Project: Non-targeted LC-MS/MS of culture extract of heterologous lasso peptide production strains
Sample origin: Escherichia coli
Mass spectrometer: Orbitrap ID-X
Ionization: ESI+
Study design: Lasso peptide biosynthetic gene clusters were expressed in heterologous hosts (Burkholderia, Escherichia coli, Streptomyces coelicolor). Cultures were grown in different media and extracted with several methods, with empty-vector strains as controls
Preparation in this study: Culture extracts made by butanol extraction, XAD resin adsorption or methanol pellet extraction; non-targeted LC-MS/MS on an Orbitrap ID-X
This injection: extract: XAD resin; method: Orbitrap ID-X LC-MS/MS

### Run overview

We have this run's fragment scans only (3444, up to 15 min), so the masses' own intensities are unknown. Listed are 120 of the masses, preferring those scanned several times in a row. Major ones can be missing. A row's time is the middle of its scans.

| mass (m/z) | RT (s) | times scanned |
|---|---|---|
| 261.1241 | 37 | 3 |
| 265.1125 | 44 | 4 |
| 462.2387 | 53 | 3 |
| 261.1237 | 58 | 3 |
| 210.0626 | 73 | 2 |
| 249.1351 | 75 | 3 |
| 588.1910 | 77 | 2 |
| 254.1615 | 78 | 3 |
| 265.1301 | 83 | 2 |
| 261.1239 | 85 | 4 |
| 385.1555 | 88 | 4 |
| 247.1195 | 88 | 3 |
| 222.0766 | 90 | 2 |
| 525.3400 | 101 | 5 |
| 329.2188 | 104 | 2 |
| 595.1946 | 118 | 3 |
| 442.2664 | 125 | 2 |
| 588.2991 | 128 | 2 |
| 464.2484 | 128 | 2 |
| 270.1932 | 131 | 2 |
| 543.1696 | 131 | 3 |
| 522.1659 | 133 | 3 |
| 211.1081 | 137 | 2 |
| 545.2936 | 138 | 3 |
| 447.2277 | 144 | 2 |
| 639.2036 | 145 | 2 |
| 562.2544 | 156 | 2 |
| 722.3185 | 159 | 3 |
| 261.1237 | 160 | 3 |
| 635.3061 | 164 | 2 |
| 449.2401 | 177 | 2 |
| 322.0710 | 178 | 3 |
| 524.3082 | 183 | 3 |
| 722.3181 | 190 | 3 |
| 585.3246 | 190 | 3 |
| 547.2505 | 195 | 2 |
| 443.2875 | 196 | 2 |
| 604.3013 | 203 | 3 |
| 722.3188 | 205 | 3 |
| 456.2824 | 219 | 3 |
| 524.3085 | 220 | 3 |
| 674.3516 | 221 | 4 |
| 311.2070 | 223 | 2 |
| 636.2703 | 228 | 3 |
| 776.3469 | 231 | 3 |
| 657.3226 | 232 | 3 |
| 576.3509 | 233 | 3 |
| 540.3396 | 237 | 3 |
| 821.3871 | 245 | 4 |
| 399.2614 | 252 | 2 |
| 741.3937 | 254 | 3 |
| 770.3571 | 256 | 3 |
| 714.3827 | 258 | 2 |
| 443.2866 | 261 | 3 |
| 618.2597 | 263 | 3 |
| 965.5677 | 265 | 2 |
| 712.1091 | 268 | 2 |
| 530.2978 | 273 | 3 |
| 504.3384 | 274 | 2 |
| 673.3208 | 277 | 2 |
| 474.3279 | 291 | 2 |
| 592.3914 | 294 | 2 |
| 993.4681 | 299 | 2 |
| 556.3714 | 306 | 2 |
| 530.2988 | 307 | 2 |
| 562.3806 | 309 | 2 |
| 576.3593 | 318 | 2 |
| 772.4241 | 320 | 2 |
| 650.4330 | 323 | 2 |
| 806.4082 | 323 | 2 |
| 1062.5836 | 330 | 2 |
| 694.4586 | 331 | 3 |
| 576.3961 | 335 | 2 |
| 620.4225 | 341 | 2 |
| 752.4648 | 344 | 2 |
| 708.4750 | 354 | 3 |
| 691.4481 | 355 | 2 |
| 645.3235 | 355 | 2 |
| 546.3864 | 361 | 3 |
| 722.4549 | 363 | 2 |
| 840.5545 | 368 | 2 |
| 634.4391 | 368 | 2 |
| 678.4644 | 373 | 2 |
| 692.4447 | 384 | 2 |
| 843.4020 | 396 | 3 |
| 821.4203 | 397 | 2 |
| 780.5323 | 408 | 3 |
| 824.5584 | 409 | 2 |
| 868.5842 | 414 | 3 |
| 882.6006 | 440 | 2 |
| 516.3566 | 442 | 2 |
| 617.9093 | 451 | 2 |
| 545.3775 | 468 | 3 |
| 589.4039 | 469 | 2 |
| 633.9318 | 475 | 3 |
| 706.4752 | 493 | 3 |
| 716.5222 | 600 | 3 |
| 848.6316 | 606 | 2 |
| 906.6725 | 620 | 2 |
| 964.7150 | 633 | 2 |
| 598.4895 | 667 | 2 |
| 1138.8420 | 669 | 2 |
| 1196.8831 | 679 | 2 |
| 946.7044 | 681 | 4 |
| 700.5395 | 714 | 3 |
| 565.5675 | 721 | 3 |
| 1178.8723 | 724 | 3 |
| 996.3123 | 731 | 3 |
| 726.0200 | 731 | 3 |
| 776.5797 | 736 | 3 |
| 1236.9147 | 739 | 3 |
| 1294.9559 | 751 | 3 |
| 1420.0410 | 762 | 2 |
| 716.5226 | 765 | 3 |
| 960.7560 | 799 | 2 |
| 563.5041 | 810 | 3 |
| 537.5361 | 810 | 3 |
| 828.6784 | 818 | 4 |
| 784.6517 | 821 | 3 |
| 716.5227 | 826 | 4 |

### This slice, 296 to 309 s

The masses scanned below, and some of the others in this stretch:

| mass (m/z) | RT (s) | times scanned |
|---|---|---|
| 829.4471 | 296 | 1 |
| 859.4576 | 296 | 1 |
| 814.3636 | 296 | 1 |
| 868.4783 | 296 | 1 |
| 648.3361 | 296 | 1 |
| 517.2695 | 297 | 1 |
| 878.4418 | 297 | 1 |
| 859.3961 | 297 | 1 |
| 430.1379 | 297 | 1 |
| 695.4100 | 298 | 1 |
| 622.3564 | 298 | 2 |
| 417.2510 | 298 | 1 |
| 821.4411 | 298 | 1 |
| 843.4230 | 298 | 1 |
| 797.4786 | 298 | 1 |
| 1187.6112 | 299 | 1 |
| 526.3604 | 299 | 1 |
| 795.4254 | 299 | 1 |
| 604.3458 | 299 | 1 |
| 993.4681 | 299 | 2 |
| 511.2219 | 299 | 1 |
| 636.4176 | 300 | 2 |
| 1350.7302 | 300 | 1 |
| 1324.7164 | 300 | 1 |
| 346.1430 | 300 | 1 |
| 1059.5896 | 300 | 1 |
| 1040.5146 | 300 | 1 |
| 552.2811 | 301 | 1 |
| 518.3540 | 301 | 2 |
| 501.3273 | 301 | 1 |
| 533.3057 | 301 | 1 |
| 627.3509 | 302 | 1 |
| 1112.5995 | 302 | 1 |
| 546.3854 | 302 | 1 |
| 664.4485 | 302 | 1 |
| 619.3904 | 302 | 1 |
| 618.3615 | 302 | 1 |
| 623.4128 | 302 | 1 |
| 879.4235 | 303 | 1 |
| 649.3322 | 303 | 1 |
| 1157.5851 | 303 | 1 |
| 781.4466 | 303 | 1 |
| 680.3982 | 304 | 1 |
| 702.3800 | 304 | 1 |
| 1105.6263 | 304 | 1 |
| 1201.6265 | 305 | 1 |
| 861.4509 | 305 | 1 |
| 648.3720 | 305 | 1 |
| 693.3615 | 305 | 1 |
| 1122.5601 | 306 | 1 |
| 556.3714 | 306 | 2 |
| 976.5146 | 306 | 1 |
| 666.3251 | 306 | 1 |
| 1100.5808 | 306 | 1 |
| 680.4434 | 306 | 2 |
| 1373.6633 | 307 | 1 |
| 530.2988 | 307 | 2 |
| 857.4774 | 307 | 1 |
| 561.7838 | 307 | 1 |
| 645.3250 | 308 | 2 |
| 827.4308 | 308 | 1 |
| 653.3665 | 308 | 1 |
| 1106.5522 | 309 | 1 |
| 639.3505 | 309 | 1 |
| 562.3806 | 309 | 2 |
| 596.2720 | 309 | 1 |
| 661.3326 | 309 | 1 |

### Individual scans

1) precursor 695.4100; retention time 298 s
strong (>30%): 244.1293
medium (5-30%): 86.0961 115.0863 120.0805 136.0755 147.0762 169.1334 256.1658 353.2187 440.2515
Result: Tentatively CC(C)CC(NC(=O)C(C)NC(=O)C1CCCN1C(=O)C(C)NC(=O)C(N)C(C)C)C(=O)N1CCCC1C(=O)NC(CCC(N)=O)C(=O)O or a related isomer (C32H54N8O9, [M+H]+). Confidence 0.50. Likely class: Polypeptides.
Peak assignments: m/z 440.2515 C20H34N5O6+; m/z 256.1658 C12H22N3O3+; m/z 169.1334 C9H17N2O+; m/z 147.0762 C5H11N2O3+; m/z 136.0755 C8H10NO+; m/z 120.0805 C8H10N+; m/z 115.0863 C5H11N2O+; m/z 86.0961 C5H12N+

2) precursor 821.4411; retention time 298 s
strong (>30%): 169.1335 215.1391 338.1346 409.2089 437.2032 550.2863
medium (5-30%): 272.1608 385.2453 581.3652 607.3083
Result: C38H61N8O12+; most likely C38H60N8O12 as [M+H]+. No structure assigned. Confidence 0.91.
Peak assignments: m/z 215.1391 C10H19N2O3+; m/z 169.1335 C9H17N2O+
Possible structures for C38H60N8O12 [M+H]+ (probability): CC(C)CC(NC(=O)C(NC(=O)C1CCCN1C(=O)C(CCC(=O)O)NC(=O)C1CCC(=O)N1)C(C)C)C(=O)NCC(=O)N1CCCC1C(=O)NC(C(=O)O)C(C)C (in silico): 20%; other: 80%

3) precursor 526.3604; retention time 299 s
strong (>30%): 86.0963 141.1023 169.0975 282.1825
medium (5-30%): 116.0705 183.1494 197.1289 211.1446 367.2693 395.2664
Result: C26H48N5O6+; most likely C26H47N5O6 as [M+H]+. No structure assigned. Confidence 0.94. Likely class: Polypeptides.
Peak assignments: m/z 395.2664 C20H35N4O4+; m/z 367.2693 C19H35N4O3+; m/z 211.1446 C11H19N2O2+; m/z 197.1289 C10H17N2O2+; m/z 183.1494 C10H19N2O+; m/z 169.0975 C8H13N2O2+; m/z 141.1023 C7H13N2O+; m/z 116.0705 C5H10NO2+; m/z 86.0963 C5H12N+
Possible structures for C26H47N5O6 [M+H]+ (probability): CC(C)CC(N)C(=O)N1CCCC1C(=O)NC(C)C(=O)NC(CC(C)C)C(=O)NC(CC(C)C)C(=O)O: 12%; other: 88%

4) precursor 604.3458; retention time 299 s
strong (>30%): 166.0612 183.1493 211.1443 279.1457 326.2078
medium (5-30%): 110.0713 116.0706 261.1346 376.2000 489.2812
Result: C29H46N7O7+; most likely C29H45N7O7 as [M+H]+. No structure assigned. Confidence 0.96. Likely class: Polypeptides.
Peak assignments: m/z 489.2812 C24H37N6O5+; m/z 376.2000 C20H28N2O5+•; m/z 279.1457 C13H19N4O3+; m/z 211.1443 C11H19N2O2+; m/z 183.1493 C10H19N2O+; m/z 166.0612 C7H8N3O2+; m/z 116.0706 C5H10NO2+; m/z 110.0713 C5H8N3+

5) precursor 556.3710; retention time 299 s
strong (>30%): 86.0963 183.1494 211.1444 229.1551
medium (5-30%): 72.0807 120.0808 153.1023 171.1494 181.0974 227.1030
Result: C27H50N5O7+; most likely C27H49N5O7 as [M+H]+. No structure assigned. Confidence 0.99. Likely class: Polypeptides.
Peak assignments: m/z 229.1551 C11H21N2O3+; m/z 227.1030 C10H15N2O4+; m/z 211.1444 C11H19N2O2+; m/z 183.1494 C10H19N2O+; m/z 181.0974 C9H13N2O2+; m/z 171.1494 C9H19N2O+; m/z 153.1023 C8H13N2O+; m/z 120.0808 C8H10N+; m/z 86.0963 C5H12N+; m/z 72.0807 C4H10N+

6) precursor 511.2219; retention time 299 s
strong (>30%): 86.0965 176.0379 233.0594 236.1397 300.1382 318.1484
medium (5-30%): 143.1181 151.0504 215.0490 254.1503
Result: Ion C24H28FN8O4+; neutral C24H27FN8O4, RDBE 15; structure open.
Peak assignments: m/z 233.0594 C16H9O2+; m/z 143.1181 C7H15N2O+; m/z 86.0965 C5H12N+

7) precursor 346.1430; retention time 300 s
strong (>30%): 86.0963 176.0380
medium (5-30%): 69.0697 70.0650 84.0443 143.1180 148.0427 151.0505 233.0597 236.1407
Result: Small ions: 143.1180 C7H15N2O+, 86.0963 C5H12N+, 84.0443 C4H6NO+, 70.0650 C4H8N+, 69.0697 C5H9+. Tentative formulas, best first: C14H24N3O5S+, score 0.48. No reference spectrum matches.

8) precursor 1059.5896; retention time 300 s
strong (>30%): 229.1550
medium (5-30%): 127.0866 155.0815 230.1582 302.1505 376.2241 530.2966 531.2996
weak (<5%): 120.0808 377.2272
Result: The ion is C54H79N10O12+. Confidence 0.96. Likely class: Polypeptides.
Peak assignments: m/z 302.1505 C16H20N3O3+; m/z 229.1550 C11H21N2O3+; m/z 155.0815 C7H11N2O2+; m/z 127.0866 C6H11N2O+; m/z 120.0808 C8H10N+

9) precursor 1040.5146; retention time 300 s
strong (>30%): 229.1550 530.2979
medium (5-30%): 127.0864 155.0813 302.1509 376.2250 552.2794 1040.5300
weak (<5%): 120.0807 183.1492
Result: Ion formula probably C50H71N11NaO12+. Another ion of the same compound would help confirm this. Confidence 0.50.
Peak assignments: m/z 1040.5300 C50H71N11NaO12+ precursor; m/z 229.1550 C11H21N2O3+; m/z 155.0813 C7H11N2O2+; m/z 127.0864 C6H11N2O+

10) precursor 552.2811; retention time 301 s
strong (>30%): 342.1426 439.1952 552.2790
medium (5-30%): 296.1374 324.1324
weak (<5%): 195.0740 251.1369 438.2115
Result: Tentatively CC(C)CC(NC(=O)C1CCCN1C(=O)C(Cc1ccccc1)NC(=O)C1CCCN1C(=O)CN)C(=O)O or a related isomer (C27H39N5O6, [M+Na]+). Confidence 0.52. Likely class: Polypeptides.
Peak assignments: m/z 552.2790 C27H39N5NaO6+ precursor; m/z 439.1952 C21H28N4NaO5+; m/z 324.1324 C16H19N3NaO3+; m/z 296.1374 C15H19N3NaO2+

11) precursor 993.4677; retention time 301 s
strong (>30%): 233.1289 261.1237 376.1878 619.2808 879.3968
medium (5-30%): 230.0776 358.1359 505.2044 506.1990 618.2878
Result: C47H65N10O14+; most likely C47H64N10O14 as [M+H]+. No structure assigned. This scan alone may not settle the call. Confidence 0.76.
Peak assignments: m/z 879.3968 C41H55N10O12+; m/z 261.1237 C14H17N2O3+; m/z 233.1289 C13H17N2O2+

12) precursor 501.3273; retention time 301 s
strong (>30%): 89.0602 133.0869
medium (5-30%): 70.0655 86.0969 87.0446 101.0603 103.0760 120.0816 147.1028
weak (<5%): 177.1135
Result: Ion formula probably C24H45N4O7+. This scan alone may not settle the call. Confidence 0.72.
Peak assignments: m/z 120.0816 C8H10N+; m/z 103.0760 C5H11O2+; m/z 101.0603 C5H9O2+; m/z 87.0446 C4H7O2+; m/z 86.0969 C5H12N+; m/z 70.0655 C4H8N+

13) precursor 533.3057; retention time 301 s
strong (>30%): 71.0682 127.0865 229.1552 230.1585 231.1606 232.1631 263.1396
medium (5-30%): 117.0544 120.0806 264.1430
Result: Small ions: 127.0865 C6H11N2O+, 120.0806 C8H10N+, 117.0544 C5H9O3+. Tentative formulas, best first: C29H45N2O5S+, score 0.24. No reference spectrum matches.

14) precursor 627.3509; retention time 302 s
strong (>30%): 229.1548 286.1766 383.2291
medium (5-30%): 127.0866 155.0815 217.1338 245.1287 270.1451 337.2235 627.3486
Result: Likely Isoleucine, L-prolyl-phenylalanyl-prolylglycyl-prolyl-, CCC(C)C(NC(=O)C1CCCN1C(=O)CNC(=O)C1CCCN1C(=O)C(Cc1ccccc1)NC(=O)C1CCCN1)C(=O)O or a close isomer (C32H46N6O7, [M+H]+). Confidence 0.72. Likely class: Polypeptides.
Peak assignments: m/z 627.3486 C32H47N6O7+ precursor; m/z 383.2291 C18H31N4O5+; m/z 286.1766 C13H24N3O4+; m/z 270.1451 C12H20N3O4+; m/z 245.1287 C14H17N2O2+; m/z 229.1548 C11H21N2O3+; m/z 217.1338 C13H17N2O+; m/z 155.0815 C7H11N2O2+; m/z 127.0866 C6H11N2O+

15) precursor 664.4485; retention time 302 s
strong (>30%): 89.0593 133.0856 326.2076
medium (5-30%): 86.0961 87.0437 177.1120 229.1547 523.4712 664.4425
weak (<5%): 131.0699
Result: Ion formula probably C30H66NO14+. Confidence 0.75.
Peak assignments: m/z 664.4425 C30H66NO14+ precursor; m/z 326.2076 C18H30O5+•; m/z 177.1120 C8H17O4+; m/z 131.0699 C6H11O3+; m/z 89.0593 C4H9O2+; m/z 87.0437 C4H7O2+

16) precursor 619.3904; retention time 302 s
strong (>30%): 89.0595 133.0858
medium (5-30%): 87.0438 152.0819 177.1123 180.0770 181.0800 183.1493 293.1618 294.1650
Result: The ion is C28H59O14+. Another ion of the same compound would help confirm this. Confidence 0.93.
Peak assignments: m/z 177.1123 C8H17O4+; m/z 89.0595 C4H9O2+; m/z 87.0438 C4H7O2+

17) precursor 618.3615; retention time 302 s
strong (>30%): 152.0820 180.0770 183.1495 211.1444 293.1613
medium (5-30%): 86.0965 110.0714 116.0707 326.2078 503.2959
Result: C30H48N7O7+; most likely C30H47N7O7 as [M+H]+. No structure assigned. Confidence 0.99. Likely class: Polypeptides.
Peak assignments: m/z 503.2959 C25H39N6O5+; m/z 293.1613 C14H21N4O3+; m/z 211.1444 C11H19N2O2+; m/z 183.1495 C10H19N2O+; m/z 180.0770 C8H10N3O2+; m/z 152.0820 C7H10N3O+; m/z 116.0707 C5H10NO2+; m/z 110.0714 C5H8N3+; m/z 86.0965 C5H12N+

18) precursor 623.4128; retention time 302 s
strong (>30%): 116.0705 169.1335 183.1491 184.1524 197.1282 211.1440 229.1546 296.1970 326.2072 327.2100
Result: C31H55N6O7+; most likely C31H54N6O7 as [M+H]+. No structure assigned. This scan alone may not settle the call. Confidence 0.86.
Peak assignments: m/z 327.2100 C25H27+; m/z 326.2072 C16H28N3O4+; m/z 296.1970 C15H26N3O3+; m/z 229.1546 C11H21N2O3+; m/z 211.1440 C11H19N2O2+; m/z 197.1282 C10H17N2O2+; m/z 183.1491 C10H19N2O+; m/z 169.1335 C9H17N2O+; m/z 116.0705 C5H10NO2+

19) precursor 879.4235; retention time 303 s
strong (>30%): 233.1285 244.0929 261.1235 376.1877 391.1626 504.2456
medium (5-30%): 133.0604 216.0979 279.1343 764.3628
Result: C43H59N8O12+; most likely C43H58N8O12 as [M+H]+. No structure assigned. Confidence 0.94.
Peak assignments: m/z 261.1235 C14H17N2O3+; m/z 233.1285 C13H17N2O2+; m/z 216.0979 C8H14N3O4+; m/z 133.0604 C4H9N2O3+

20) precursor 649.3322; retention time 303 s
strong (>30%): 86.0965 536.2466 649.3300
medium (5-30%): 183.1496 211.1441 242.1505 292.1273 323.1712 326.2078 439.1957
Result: Appears at about the same time as scan 14, and together they fit one molecule, C32H46N6O7, as [M+H]+ there and [M+Na]+ here. Tentatively Isoleucine, L-prolyl-phenylalanyl-prolylglycyl-prolyl-, CCC(C)C(NC(=O)C1CCCN1C(=O)CNC(=O)C1CCCN1C(=O)C(Cc1ccccc1)NC(=O)C1CCCN1)C(=O)O or a related isomer (C32H46N6O7, [M+Na]+). Confidence 0.66. Likely class: Polypeptides. Another ion of the same compound would help confirm this.
Peak assignments: m/z 649.3300 C32H46N6NaO7+ precursor; m/z 536.2466 C26H35N5NaO6+; m/z 323.1712 C15H23N4O4+; m/z 292.1273 C12H19N3NaO4+; m/z 211.1441 C11H19N2O2+; m/z 183.1496 C10H19N2O+; m/z 86.0965 C5H12N+

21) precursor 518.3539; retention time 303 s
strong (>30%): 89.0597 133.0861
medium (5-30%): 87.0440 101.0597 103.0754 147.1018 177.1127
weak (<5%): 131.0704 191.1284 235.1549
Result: C23H52NO11+; most likely C23H48O11 as [M+NH4]+. No structure assigned. Confidence 0.97. Likely class: Organooxygen compounds.
Peak assignments: m/z 191.1284 C9H19O4+; m/z 177.1127 C8H17O4+; m/z 147.1018 C7H15O3+; m/z 103.0754 C5H11O2+; m/z 101.0597 C5H9O2+; m/z 89.0597 C4H9O2+; m/z 87.0440 C4H7O2+

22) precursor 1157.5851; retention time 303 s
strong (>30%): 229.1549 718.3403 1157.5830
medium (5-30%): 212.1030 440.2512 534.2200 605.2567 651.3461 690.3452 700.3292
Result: Ion formula probably C53H81N12O17+. Confidence 0.56.
Peak assignments: m/z 1157.5830 C53H81N12O17+ precursor; m/z 229.1549 C11H21N2O3+; m/z 212.1030 C9H14N3O3+

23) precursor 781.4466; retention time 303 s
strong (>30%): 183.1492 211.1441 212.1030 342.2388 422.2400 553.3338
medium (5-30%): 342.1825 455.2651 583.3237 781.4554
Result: Formula: undetermined. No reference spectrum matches.

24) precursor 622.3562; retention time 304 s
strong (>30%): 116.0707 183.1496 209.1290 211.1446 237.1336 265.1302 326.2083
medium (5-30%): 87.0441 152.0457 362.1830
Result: Ion formula probably C29H48N7O8+. Another ion of the same compound would help confirm this. Confidence 0.80.
Peak assignments: m/z 362.1830 C17H24N5O4+; m/z 265.1302 C12H17N4O3+; m/z 211.1446 C11H19N2O2+; m/z 209.1290 C11H17N2O2+; m/z 183.1496 C10H19N2O+; m/z 152.0457 C6H6N3O2+; m/z 116.0707 C5H10NO2+; m/z 87.0441 C4H7O2+

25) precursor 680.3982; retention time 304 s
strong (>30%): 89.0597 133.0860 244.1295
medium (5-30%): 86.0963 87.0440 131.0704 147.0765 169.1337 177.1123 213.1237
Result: C32H54N7O9+; most likely C32H53N7O9 as [M+H]+. No structure assigned. This scan alone may not settle the call. Confidence 0.77.
Peak assignments: m/z 213.1237 C10H17N2O3+; m/z 169.1337 C9H17N2O+; m/z 147.0765 C5H11N2O3+; m/z 131.0704 C6H11O3+; m/z 87.0440 C4H7O2+; m/z 86.0963 C5H12N+

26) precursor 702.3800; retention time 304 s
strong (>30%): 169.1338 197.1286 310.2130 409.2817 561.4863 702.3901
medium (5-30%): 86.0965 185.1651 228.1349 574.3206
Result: Comes out with scan 25, and the two masses fit one molecule, C32H53N7O9, as [M+H]+ there and [M+Na]+ here. Without that clue: Ion formula probably C29H52N9O11+. Confidence 0.56.
Peak assignments: m/z 409.2817 C21H37N4O4+; m/z 310.2130 C16H28N3O3+; m/z 228.1349 C10H18N3O3+; m/z 197.1286 C10H17N2O2+; m/z 185.1651 C10H21N2O+; m/z 169.1338 C9H17N2O+; m/z 86.0965 C5H12N+

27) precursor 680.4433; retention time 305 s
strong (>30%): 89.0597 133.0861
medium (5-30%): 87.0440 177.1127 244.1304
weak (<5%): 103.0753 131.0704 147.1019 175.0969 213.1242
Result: Tentatively OCCOCCOCCOCCOCCOCCOCCCCOCCOCCOCCOCCOCCOCCOCCO or a related isomer (C30H62O15, [M+NH4]+). Confidence 0.52. Likely class: Organooxygen compounds.
Peak assignments: m/z 177.1127 C8H17O4+; m/z 147.1019 C7H15O3+; m/z 131.0704 C6H11O3+; m/z 89.0597 C4H9O2+; m/z 87.0440 C4H7O2+

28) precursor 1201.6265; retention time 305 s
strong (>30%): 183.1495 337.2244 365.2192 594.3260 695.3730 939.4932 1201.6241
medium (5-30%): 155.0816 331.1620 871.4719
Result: Tentatively CCC(C)C(NC(=O)C1CCCN1C(=O)CNC(=O)C1CCCN1C(=O)C(Cc1ccccc1)NC(=O)C1CCCN1C(=O)C(N)Cc1ccc(O)cc1)C(=O)N1CCCC1C(=O)NC(CC(N)=O)C(=O)NC(CO)C(=O)NC(CC(C)C)C(=O)O or a related isomer (C59H84N12O15, [M+H]+). Confidence 0.50.
Peak assignments: m/z 1201.6241 C59H85N12O15+ precursor; m/z 337.2244 C17H29N4O3+; m/z 183.1495 C10H19N2O+; m/z 155.0816 C7H11N2O2+

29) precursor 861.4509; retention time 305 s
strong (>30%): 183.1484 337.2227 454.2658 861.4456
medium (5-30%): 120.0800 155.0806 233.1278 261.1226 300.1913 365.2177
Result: Ion formula probably C44H61N8O10+. Confidence 0.67.
Peak assignments: m/z 861.4456 C44H61N8O10+ precursor; m/z 300.1913 C14H26N3O4+; m/z 261.1226 C14H17N2O3+; m/z 233.1278 C13H17N2O2+; m/z 183.1484 C10H19N2O+; m/z 120.0800 C8H10N+

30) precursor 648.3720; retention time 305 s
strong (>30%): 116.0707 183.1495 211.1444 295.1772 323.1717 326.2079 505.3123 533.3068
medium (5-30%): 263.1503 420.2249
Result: C31H50N7O8+; most likely C31H49N7O8 as [M+H]+. No structure assigned. Confidence 0.86. Likely class: Polypeptides.
Peak assignments: m/z 533.3068 C26H41N6O6+; m/z 505.3123 C25H41N6O5+; m/z 420.2249 C20H30N5O5+; m/z 295.1772 C14H23N4O3+; m/z 211.1444 C11H19N2O2+; m/z 183.1495 C10H19N2O+; m/z 116.0707 C5H10NO2+

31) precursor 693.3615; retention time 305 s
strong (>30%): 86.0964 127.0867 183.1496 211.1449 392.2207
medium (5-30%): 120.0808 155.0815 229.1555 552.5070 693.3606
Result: C36H49N6O8+; most likely C36H48N6O8 as [M+H]+. No structure assigned. Confidence 0.92. Likely class: Polypeptides.
Peak assignments: m/z 693.3606 C36H49N6O8+ precursor; m/z 229.1555 C11H21N2O3+; m/z 211.1449 C11H19N2O2+; m/z 183.1496 C10H19N2O+; m/z 155.0815 C7H11N2O2+; m/z 127.0867 C6H11N2O+; m/z 120.0808 C8H10N+; m/z 86.0964 C5H12N+

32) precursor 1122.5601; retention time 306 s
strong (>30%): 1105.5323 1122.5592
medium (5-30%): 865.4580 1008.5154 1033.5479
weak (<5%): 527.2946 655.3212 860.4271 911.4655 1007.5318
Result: Tentatively CCC(C)C(NC(=O)C1CCCN1C(=O)CNC(=O)C1CCCN1C(=O)C(Cc1ccccc1)NC(=O)C1CCCN1C(=O)C(Cc1ccc(O)cc1)NC(=O)C(N)C(C)C)C(=O)N1CCCC1C(=O)NC(CC(N)=O)C(=O)O or a related isomer (C55H77N11O13, [M+Na]+). Confidence 0.54. Likely class: Carboxylic acids and derivatives. Another ion of the same compound would help confirm this.
Peak assignments: m/z 1122.5592 C55H77N11NaO13+ precursor; m/z 1105.5323 C55H74N10NaO13+

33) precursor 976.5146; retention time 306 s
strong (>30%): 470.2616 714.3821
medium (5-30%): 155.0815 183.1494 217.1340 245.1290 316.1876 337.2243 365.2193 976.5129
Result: C49H70N9O12+; most likely C49H69N9O12 as [M+H]+. No structure assigned. Confidence 0.81.
Peak assignments: m/z 976.5129 C49H70N9O12+ precursor; m/z 337.2243 C17H29N4O3+; m/z 245.1290 C14H17N2O2+; m/z 217.1340 C13H17N2O+; m/z 183.1494 C10H19N2O+; m/z 155.0815 C7H11N2O2+

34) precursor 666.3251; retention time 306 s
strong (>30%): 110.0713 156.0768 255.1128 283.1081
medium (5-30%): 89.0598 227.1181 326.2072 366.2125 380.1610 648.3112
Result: Ion formula probably C33H44N7O8+. Another ion of the same compound would help confirm this. Confidence 0.51.
Peak assignments: m/z 648.3112 C33H42N7O7+; m/z 380.1610 C21H22N3O4+; m/z 283.1081 C16H15N2O3+; m/z 255.1128 C15H15N2O2+; m/z 227.1181 C14H15N2O+; m/z 156.0768 C6H10N3O2+; m/z 110.0713 C5H8N3+

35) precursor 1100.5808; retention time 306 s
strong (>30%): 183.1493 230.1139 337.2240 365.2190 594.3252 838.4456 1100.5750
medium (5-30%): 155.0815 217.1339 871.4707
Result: Elutes with scan 32, and the two masses fit one molecule, C55H77N11O13, as [M+Na]+ there and [M+H]+ here. So this ion is probably C55H78N11O13+.
Peak assignments: m/z 1100.5750 C55H78N11O13+ precursor; m/z 337.2240 C17H29N4O3+; m/z 217.1339 C13H17N2O+; m/z 183.1493 C10H19N2O+; m/z 155.0815 C7H11N2O2+

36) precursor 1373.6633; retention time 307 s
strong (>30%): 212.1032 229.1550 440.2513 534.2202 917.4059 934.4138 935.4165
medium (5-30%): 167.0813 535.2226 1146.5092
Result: Formula: undetermined. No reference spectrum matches.

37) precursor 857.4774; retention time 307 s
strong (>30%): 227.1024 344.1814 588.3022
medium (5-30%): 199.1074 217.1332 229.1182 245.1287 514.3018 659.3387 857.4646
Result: Ion formula probably C42H65N8O11+. Confidence 0.68.
Peak assignments: m/z 588.3022 C29H42N5O8+; m/z 245.1287 C14H17N2O2+; m/z 229.1182 C10H17N2O4+; m/z 227.1024 C10H15N2O4+; m/z 217.1332 C13H17N2O+; m/z 199.1074 C9H15N2O3+
Possible structures for C42H64N8O11 [M+H]+ (probability): CC(NC(=O)C(NC(=O)C(N)C(C)C)C(C)C)C(=O)N1CCCC1C(=O)NC(Cc1ccccc1)C(=O)N1CCCC1C(=O)NC(CCC(=O)O)C(=O)NC(C(=O)O)C(C)C (in silico): 11%; other: 89%

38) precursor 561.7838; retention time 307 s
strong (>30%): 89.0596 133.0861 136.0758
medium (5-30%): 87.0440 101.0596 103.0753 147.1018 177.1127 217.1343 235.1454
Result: Small ions: 147.1018 C7H15O3+, 136.0758 C8H10NO+, 103.0753 C5H11O2+, 101.0596 C5H9O2+, 89.0596 C4H9O2+, 87.0440 C4H7O2+. Formula: undetermined. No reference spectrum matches.

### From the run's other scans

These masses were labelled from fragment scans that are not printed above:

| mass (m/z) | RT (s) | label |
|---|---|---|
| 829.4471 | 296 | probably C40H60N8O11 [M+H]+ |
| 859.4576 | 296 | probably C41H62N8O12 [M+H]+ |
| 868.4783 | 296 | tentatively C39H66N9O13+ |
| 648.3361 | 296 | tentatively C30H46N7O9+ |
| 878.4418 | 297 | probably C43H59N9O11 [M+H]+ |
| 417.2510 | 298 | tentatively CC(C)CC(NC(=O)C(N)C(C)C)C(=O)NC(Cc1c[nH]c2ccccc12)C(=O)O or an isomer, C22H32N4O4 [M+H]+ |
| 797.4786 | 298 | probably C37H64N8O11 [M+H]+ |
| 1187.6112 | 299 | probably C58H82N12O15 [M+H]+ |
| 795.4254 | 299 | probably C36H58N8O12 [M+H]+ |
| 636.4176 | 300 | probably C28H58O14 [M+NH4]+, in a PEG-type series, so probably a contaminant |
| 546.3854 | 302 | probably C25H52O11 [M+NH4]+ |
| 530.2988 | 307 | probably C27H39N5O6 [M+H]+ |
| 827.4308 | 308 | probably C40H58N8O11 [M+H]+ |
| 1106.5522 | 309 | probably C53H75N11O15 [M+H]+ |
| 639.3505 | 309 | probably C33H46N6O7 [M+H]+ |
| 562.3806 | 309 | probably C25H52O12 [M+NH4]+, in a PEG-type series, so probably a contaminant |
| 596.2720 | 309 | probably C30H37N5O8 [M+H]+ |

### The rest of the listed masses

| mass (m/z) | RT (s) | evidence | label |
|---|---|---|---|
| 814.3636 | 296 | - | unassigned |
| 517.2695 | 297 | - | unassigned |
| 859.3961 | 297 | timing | probably [M+K]+ of the molecule that gives 821.4411 (C38H60N8O12) |
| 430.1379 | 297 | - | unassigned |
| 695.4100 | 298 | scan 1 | tentatively CC(C)CC(NC(=O)C(C)NC(=O)C1CCCN1C(=O)C(C)NC(=O)C(N)C(C)C)C(=O)N1CCCC1C(=O)NC(CCC(N)=O)C(=O)O or an isomer, C32H54N8O9 [M+H]+ |
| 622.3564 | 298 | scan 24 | tentatively C29H48N7O8+ |
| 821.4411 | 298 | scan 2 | probably C38H60N8O12 [M+H]+ |
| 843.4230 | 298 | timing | probably [M+Na]+ of the molecule that gives 821.4411 (C38H60N8O12) |
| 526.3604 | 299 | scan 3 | probably C26H47N5O6 [M+H]+ |
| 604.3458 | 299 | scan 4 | probably C29H45N7O7 [M+H]+ |
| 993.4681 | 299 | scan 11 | probably C47H64N10O14 [M+H]+ |
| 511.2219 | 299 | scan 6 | C24H28FN8O4+ |
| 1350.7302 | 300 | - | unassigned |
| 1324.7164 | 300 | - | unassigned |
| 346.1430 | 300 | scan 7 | unassigned |
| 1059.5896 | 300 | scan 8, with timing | probably [2M+H]+ of the molecule that gives 552.2811 (C27H39N5O6) |
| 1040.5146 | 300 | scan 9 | tentatively C50H71N11NaO12+ |
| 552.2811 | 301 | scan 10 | tentatively CC(C)CC(NC(=O)C1CCCN1C(=O)C(Cc1ccccc1)NC(=O)C1CCCN1C(=O)CN)C(=O)O or an isomer, C27H39N5O6 [M+Na]+ |
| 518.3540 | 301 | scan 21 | probably C23H48O11 [M+NH4]+, in a PEG-type series, so probably a contaminant |
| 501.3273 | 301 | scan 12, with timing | tentatively C24H45N4O7+, though it may just be [M+H]+ of the molecule that gives 518.3540 (C23H48O11) |
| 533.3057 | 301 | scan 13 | unassigned |
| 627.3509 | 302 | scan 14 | likely Isoleucine, L-prolyl-phenylalanyl-prolylglycyl-prolyl- or an isomer, C32H46N6O7 [M+H]+ |
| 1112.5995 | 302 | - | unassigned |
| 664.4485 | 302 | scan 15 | tentatively C30H66NO14+ |
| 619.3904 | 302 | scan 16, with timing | probably [M+H]+ of the molecule that gives 636.4176 (C28H58O14), in a PEG-type series, so probably a contaminant |
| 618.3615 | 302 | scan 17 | probably C30H47N7O7 [M+H]+ |
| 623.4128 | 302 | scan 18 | probably C31H54N6O7 [M+H]+ |
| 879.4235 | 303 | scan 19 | probably C43H58N8O12 [M+H]+ |
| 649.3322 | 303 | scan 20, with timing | probably [M+Na]+ of the molecule that gives 627.3509 (C32H46N6O7) |
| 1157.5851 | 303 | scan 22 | tentatively C53H81N12O17+ |
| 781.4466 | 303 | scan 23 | unassigned |
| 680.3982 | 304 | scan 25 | probably C32H53N7O9 [M+H]+ |
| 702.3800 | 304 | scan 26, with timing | tentatively C29H52N9O11+, though it may just be [M+Na]+ of the molecule that gives 680.3982 (C32H53N7O9) |
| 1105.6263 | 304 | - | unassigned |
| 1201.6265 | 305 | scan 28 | tentatively CCC(C)C(NC(=O)C1CCCN1C(=O)CNC(=O)C1CCCN1C(=O)C(Cc1ccccc1)NC(=O)C1CCCN1C(=O)C(N)Cc1ccc(O)cc1)C(=O)N1CCCC1C(=O)NC(CC(N)=O)C(=O)NC(CO)C(=O)NC(CC(C)C)C(=O)O or an isomer, C59H84N12O15 [M+H]+ |
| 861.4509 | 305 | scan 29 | tentatively C44H61N8O10+ |
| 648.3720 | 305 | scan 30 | probably C31H49N7O8 [M+H]+ |
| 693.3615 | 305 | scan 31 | probably C36H48N6O8 [M+H]+ |
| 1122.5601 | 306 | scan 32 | tentatively CCC(C)C(NC(=O)C1CCCN1C(=O)CNC(=O)C1CCCN1C(=O)C(Cc1ccccc1)NC(=O)C1CCCN1C(=O)C(Cc1ccc(O)cc1)NC(=O)C(N)C(C)C)C(=O)N1CCCC1C(=O)NC(CC(N)=O)C(=O)O or an isomer, C55H77N11O13 [M+Na]+ |
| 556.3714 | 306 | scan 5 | probably C27H49N5O7 [M+H]+ |
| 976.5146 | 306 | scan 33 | probably C49H69N9O12 [M+H]+ |
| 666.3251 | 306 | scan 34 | tentatively C33H44N7O8+ |
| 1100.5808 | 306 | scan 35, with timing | probably [M+H]+ of the molecule that gives 1122.5601 (C55H77N11O13) |
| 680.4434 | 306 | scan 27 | tentatively OCCOCCOCCOCCOCCOCCOCCCCOCCOCCOCCOCCOCCOCCOCCO or an isomer, C30H62O15 [M+NH4]+, usually a lab contaminant |
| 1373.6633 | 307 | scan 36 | unassigned |
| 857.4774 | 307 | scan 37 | tentatively C42H65N8O11+ |
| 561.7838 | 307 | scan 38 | unassigned |
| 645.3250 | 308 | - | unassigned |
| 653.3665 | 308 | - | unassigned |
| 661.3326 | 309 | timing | probably [M+Na]+ of the molecule that gives 639.3505 (C33H46N6O7) |

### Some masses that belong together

- At 298 s, 3 masses probably come from one molecule, C38H60N8O12: 821.4411 [M+H]+, 843.4230 [M+Na]+ and 859.3961 [M+K]+.
- At 300 s, 2 masses probably come from one molecule, C28H58O14, in a PEG-type series, so probably a contaminant: 636.4176 [M+NH4]+ and 619.3904 [M+H]+.
- At 301 s, 2 masses probably come from one molecule, tentatively CC(C)CC(NC(=O)C1CCCN1C(=O)C(Cc1ccccc1)NC(=O)C1CCCN1C(=O)CN)C(=O)O or an isomer (C27H39N5O6): 552.2811 [M+Na]+ and 1059.5896 [2M+H]+.
- At 302 s, 2 masses probably come from one molecule, likely Isoleucine, L-prolyl-phenylalanyl-prolylglycyl-prolyl- or an isomer (C32H46N6O7): 627.3509 [M+H]+ and 649.3322 [M+Na]+.
- At 306 s, 2 masses probably come from one molecule, tentatively CCC(C)C(NC(=O)C1CCCN1C(=O)CNC(=O)C1CCCN1C(=O)C(Cc1ccccc1)NC(=O)C1CCCN1C(=O)C(Cc1ccc(O)cc1)NC(=O)C(N)C(C)C)C(=O)N1CCCC1C(=O)NC(CC(N)=O)C(=O)O or an isomer (C55H77N11O13): 1122.5601 [M+Na]+ and 1100.5808 [M+H]+.
- At 309 s, 2 masses probably come from one molecule, C33H46N6O7: 639.3505 [M+H]+ and 661.3326 [M+Na]+.